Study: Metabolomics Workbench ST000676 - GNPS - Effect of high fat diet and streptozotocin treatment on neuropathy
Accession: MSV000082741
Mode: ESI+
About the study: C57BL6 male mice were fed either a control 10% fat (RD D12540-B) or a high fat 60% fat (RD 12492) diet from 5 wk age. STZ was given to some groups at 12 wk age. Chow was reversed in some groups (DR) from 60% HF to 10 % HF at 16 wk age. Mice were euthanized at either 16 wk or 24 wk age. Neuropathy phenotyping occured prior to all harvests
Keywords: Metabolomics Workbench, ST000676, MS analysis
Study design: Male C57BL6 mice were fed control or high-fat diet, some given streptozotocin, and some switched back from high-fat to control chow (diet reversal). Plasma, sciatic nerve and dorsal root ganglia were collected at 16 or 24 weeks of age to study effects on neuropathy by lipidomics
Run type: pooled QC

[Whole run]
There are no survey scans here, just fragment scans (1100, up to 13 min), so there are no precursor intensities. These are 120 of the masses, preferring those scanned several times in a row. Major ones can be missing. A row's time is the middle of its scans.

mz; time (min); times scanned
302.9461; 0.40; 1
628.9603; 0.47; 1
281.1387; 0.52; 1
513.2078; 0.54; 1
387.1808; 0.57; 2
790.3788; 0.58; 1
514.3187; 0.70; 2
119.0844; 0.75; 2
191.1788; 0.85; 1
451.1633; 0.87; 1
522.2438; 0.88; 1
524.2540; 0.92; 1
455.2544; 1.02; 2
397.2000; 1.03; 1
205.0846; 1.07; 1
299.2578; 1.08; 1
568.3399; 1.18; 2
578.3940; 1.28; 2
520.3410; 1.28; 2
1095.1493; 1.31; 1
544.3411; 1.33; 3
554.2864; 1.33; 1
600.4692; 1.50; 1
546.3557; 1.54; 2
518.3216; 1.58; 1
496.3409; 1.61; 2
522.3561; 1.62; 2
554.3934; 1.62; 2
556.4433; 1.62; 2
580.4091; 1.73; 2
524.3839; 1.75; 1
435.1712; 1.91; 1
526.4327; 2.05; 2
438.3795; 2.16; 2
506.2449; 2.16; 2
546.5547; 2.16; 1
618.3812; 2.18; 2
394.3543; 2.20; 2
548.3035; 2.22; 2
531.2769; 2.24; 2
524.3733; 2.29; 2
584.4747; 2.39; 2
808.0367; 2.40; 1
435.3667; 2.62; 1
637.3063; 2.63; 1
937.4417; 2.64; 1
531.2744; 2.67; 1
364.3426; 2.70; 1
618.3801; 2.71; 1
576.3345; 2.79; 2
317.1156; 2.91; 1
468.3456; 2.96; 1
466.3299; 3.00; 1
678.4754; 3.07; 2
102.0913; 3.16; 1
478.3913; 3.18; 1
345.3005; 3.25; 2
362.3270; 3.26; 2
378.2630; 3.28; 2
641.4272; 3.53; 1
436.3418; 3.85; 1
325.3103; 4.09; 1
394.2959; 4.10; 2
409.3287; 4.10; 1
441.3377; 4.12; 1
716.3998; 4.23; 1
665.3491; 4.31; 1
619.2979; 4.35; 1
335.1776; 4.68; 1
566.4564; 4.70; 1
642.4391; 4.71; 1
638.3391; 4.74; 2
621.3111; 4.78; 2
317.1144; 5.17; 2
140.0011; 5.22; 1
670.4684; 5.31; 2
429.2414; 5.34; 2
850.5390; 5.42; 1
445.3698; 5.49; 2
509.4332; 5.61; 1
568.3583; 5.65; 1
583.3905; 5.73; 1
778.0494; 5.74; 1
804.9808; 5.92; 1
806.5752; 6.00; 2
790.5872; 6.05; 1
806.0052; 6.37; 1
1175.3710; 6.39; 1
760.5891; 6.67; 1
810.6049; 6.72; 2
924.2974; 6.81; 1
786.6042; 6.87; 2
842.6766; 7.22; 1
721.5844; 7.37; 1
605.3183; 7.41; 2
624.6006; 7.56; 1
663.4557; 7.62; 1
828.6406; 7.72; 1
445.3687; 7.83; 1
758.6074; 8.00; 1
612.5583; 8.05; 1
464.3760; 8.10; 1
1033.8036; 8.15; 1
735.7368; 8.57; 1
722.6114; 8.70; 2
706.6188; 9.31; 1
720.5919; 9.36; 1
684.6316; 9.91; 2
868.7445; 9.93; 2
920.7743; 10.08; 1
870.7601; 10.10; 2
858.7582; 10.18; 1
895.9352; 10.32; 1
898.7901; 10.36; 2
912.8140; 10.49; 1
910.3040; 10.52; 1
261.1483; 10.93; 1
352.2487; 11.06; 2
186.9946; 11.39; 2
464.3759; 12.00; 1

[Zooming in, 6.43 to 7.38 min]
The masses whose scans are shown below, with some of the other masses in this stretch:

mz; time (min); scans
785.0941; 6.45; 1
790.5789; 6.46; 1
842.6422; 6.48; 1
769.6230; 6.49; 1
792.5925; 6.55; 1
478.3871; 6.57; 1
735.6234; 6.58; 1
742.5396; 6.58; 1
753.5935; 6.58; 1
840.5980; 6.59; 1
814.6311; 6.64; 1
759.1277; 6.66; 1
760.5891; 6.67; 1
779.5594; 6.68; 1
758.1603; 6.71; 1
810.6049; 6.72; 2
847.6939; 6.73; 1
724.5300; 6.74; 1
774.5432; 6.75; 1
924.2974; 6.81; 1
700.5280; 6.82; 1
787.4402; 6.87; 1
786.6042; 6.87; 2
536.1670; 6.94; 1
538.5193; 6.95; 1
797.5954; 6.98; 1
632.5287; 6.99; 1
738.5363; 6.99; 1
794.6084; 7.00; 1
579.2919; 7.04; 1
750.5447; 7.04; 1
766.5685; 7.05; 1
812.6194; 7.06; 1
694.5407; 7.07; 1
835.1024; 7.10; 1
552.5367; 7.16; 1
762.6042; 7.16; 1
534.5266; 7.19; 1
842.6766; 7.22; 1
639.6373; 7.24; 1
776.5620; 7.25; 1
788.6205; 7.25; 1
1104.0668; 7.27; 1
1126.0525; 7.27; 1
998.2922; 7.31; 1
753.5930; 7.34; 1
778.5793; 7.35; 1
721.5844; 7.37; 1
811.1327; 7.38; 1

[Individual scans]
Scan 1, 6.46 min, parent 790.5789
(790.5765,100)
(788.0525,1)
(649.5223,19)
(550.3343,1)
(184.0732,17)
Probably PC O-38:7, C46H80NO7P, as [M+H]+.
Assigned peaks:
- m/z 790.5765 C46H81NO7P+ (precursor)
- m/z 649.5223 C43H69O4+
- m/z 184.0732 C5H15NO4P+

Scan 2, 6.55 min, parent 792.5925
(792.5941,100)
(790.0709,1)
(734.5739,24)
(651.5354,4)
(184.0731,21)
Best ion formula, uncertain: C46H83NO7P+. Likely class: Glycerophospholipids.
Assigned peaks:
- m/z 792.5941 C46H83NO7P+ (precursor)
- m/z 184.0731 C5H15NO4P+

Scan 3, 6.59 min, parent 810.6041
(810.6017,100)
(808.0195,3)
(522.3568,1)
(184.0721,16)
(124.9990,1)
Likely formula C46H84NO8P ([M+H]+, ion C46H85NO8P+). Likely class: Glycerophospholipids.
Assigned peaks:
- m/z 810.6017 C46H85NO8P+ (precursor)
- m/z 522.3568 C26H53NO7P+
- m/z 184.0721 C5H15NO4P+
- m/z 124.9990 C2H6O4P+

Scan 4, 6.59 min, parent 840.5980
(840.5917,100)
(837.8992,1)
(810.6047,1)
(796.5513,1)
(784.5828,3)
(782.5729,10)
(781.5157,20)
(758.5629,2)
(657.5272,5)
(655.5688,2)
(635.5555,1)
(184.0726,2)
Tentatively the lipid PC O-40:7 (C48H84NO7P, [M+Na]+). Another ion of the same compound would help confirm this.
Assigned peaks:
- m/z 840.5917 C48H84NNaO7P+ (precursor)
- m/z 781.5157 C45H75NaO7P+ loss of C3H9N

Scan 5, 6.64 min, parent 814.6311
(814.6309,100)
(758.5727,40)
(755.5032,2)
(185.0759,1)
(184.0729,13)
Best ion formula, uncertain: C46H89NO8P+.
Assigned peaks:
- m/z 814.6309 C46H89NO8P+ (precursor)
- m/z 758.5727 C42H81NO8P+ loss of C4H8
- m/z 184.0729 C5H15NO4P+

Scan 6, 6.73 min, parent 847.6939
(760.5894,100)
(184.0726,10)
Best ion formula, uncertain: C47H96N2O8P+. A better scan would help confirm this.

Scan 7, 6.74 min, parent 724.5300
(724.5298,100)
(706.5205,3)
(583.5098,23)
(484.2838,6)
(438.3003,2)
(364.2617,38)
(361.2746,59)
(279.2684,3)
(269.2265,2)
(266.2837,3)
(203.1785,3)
Tentatively the lipid PE O-36:5 (C41H74NO7P, [M+H]+).
Assigned peaks:
- m/z 724.5298 C41H75NO7P+ (precursor)
- m/z 706.5205 C41H73NO6P+ loss of H2O
- m/z 583.5098 C39H67O3+
- m/z 484.2838 C25H43NO6P+
- m/z 361.2746 C23H37O3+
- m/z 279.2684 C19H35O+
- m/z 266.2837 C18H36N+
- m/z 203.1785 C15H23+

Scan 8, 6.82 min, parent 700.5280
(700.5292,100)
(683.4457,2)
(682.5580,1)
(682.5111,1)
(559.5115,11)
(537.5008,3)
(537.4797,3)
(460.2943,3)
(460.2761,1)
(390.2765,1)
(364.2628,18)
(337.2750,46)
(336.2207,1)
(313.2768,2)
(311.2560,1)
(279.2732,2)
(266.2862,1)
Tentatively the lipid PE O-34:3 (C39H74NO7P, [M+H]+).
Assigned peaks:
- m/z 700.5292 C39H75NO7P+ (precursor)
- m/z 559.5115 C37H67O3+
- m/z 537.5008 C38H65O+

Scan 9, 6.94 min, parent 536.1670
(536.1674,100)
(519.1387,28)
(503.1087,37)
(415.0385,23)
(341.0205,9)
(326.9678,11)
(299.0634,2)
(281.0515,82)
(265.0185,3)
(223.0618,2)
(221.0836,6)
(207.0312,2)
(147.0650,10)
Likely siloxane background ion.

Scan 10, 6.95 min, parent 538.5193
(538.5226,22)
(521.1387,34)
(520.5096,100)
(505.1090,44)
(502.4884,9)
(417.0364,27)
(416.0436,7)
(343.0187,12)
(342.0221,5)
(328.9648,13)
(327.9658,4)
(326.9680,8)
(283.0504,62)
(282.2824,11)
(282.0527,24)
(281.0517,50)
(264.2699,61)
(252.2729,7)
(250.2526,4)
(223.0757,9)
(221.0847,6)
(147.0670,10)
Best ion formula, uncertain: C34H68NO3+. A better scan would help confirm this.

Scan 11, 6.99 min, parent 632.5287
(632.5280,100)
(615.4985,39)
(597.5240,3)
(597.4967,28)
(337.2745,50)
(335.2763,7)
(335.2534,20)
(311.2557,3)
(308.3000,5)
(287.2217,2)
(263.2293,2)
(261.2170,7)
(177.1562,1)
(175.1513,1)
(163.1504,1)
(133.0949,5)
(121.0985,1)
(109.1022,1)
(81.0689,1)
Likely formula C39H66O5 ([M+NH4]+, ion C39H70NO5+). A better scan would help confirm this.
Assigned peaks:
- m/z 632.5280 C39H70NO5+ (precursor)
- m/z 615.4985 C39H67O5+ loss of NH3
- m/z 337.2745 C21H37O3+
- m/z 335.2763 C18H39O5+
- m/z 311.2557 C19H35O3+

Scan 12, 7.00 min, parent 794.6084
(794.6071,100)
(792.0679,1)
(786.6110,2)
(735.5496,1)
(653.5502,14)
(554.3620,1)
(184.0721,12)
Level 3: PC O-38:5 | C46H84NO7P | [M+H]+.
Assigned peaks:
- m/z 794.6071 C46H85NO7P+ (precursor)
- m/z 184.0721 C5H15NO4P+

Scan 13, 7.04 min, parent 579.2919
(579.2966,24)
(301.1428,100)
Best ion formula, uncertain: C32H44NaO8+. A better scan would help confirm this.
Assigned peaks:
- m/z 579.2966 C32H44NaO8+ (precursor)
- m/z 301.1428 C18H21O4+

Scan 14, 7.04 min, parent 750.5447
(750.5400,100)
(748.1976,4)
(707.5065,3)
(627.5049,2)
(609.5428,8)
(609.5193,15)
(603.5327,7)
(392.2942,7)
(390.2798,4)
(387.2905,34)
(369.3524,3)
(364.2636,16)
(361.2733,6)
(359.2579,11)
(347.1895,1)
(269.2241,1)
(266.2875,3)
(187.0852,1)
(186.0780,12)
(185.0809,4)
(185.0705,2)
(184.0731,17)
Composition C43H77NO7P+; not identified further. A better scan would help confirm this.
Assigned peaks:
- m/z 750.5400 C43H77NO7P+ (precursor)
- m/z 603.5327 C39H71O4+
- m/z 390.2798 C27H36NO+
- m/z 369.3524 C27H45+
- m/z 364.2636 C25H34NO+
- m/z 361.2733 C23H37O3+
- m/z 359.2579 C23H35O3+
- m/z 185.0809 C9H13O4+
- m/z 184.0731 C5H15NO4P+

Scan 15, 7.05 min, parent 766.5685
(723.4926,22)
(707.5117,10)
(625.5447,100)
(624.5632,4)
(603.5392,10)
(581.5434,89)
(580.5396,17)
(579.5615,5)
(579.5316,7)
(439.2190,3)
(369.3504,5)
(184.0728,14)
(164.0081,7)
Best ion formula, uncertain: C44H79NO7P+. The selected precursor is its M+2 isotope peak.

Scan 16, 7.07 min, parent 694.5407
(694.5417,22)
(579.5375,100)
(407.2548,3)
Best ion formula, uncertain: C37H77NO8P+.

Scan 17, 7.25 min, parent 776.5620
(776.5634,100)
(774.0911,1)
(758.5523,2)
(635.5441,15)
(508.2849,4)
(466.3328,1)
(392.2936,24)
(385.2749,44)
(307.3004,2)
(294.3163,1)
Tentatively the lipid PE O-40:7 (C45H78NO7P, [M+H]+).
Assigned peaks:
- m/z 776.5634 C45H79NO7P+ (precursor)
- m/z 758.5523 C45H77NO6P+ loss of H2O
- m/z 508.2849 C27H43NO6P+

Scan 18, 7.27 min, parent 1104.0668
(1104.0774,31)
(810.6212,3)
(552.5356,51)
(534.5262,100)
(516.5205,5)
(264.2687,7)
Best ion formula, uncertain: C70H139N2O6+. Some main peaks are unassigned, so the spectrum may be mixed.

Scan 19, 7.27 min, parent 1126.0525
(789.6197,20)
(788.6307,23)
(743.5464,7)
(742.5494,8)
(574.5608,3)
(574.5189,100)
Best ion formula, uncertain: C70H138N2NaO6+. Another ion of the same compound would help confirm this. Some main peaks are unassigned, so the spectrum may be mixed.

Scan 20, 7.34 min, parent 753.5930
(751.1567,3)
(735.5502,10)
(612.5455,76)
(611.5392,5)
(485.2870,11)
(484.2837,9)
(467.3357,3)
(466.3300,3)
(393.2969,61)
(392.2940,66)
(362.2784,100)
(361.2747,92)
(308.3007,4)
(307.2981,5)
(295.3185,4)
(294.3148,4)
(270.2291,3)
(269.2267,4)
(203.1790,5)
Tentative formulas, best first: C43H82N2O6P+ 0.16.

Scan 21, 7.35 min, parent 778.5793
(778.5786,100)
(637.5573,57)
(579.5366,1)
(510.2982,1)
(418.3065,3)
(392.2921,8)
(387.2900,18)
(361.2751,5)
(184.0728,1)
Tentatively the lipid PE O-40:6 (C45H80NO7P, [M+H]+).
Assigned peaks:
- m/z 778.5786 C45H81NO7P+ (precursor)
- m/z 637.5573 C43H73O3+
- m/z 387.2900 C25H39O3+

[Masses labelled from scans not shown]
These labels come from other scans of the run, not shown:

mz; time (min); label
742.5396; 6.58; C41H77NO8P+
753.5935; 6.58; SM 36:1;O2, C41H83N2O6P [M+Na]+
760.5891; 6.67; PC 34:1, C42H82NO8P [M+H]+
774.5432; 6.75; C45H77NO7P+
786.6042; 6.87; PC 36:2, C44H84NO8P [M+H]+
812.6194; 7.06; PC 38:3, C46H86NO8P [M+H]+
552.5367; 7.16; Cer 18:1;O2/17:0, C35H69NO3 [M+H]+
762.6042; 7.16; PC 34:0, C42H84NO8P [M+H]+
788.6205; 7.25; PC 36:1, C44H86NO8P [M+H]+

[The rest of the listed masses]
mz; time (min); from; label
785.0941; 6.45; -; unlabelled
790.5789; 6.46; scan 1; likely PC O-38:7, C46H80NO7P [M+H]+
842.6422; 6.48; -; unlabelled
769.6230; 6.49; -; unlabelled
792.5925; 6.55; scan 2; tentatively C46H83NO7P+
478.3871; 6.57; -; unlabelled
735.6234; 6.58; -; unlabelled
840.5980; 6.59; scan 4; tentatively PC O-40:7, C48H84NO7P [M+Na]+
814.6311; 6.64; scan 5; tentatively C46H89NO8P+
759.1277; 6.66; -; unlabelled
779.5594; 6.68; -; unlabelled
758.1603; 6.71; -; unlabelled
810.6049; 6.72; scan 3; probably C46H84NO8P [M+H]+
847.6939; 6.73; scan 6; tentatively C47H96N2O8P+
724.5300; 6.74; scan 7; tentatively PE O-36:5, C41H74NO7P [M+H]+
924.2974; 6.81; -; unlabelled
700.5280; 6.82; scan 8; tentatively PE O-34:3, C39H74NO7P [M+H]+
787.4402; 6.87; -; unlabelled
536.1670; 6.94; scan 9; probably a siloxane background ion
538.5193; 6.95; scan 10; tentatively C34H68NO3+
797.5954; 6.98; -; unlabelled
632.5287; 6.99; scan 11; probably C39H66O5 [M+NH4]+
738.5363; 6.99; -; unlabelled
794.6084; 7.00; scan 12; PC O-38:5, C46H84NO7P [M+H]+
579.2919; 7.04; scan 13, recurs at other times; tentatively C32H44NaO8+ (perhaps background, or a peak's tail)
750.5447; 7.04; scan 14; probably C43H77NO7P+
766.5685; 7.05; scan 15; perhaps an isotope peak of C44H79NO7P+
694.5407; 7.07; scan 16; tentatively C37H77NO8P+
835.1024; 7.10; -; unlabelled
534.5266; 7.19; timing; probably [M+H-H2O]+ of the molecule that gives 552.5367 (Cer 18:1;O2/17:0)
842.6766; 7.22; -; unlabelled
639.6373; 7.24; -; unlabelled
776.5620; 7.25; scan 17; tentatively PE O-40:7, C45H78NO7P [M+H]+
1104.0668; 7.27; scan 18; tentatively C70H139N2O6+ (the spectrum may be mixed)
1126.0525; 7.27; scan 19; tentatively C70H138N2NaO6+ (the spectrum may be mixed)
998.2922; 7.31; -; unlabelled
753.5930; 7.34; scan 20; unlabelled
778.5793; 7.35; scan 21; tentatively PE O-40:6, C45H80NO7P [M+H]+
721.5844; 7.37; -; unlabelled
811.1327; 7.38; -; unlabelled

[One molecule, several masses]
- At 7.16 min, 2 masses probably come from one molecule, Cer 18:1;O2/17:0 (C35H69NO3): 552.5367 [M+H]+ and 534.5266 [M+H-H2O]+.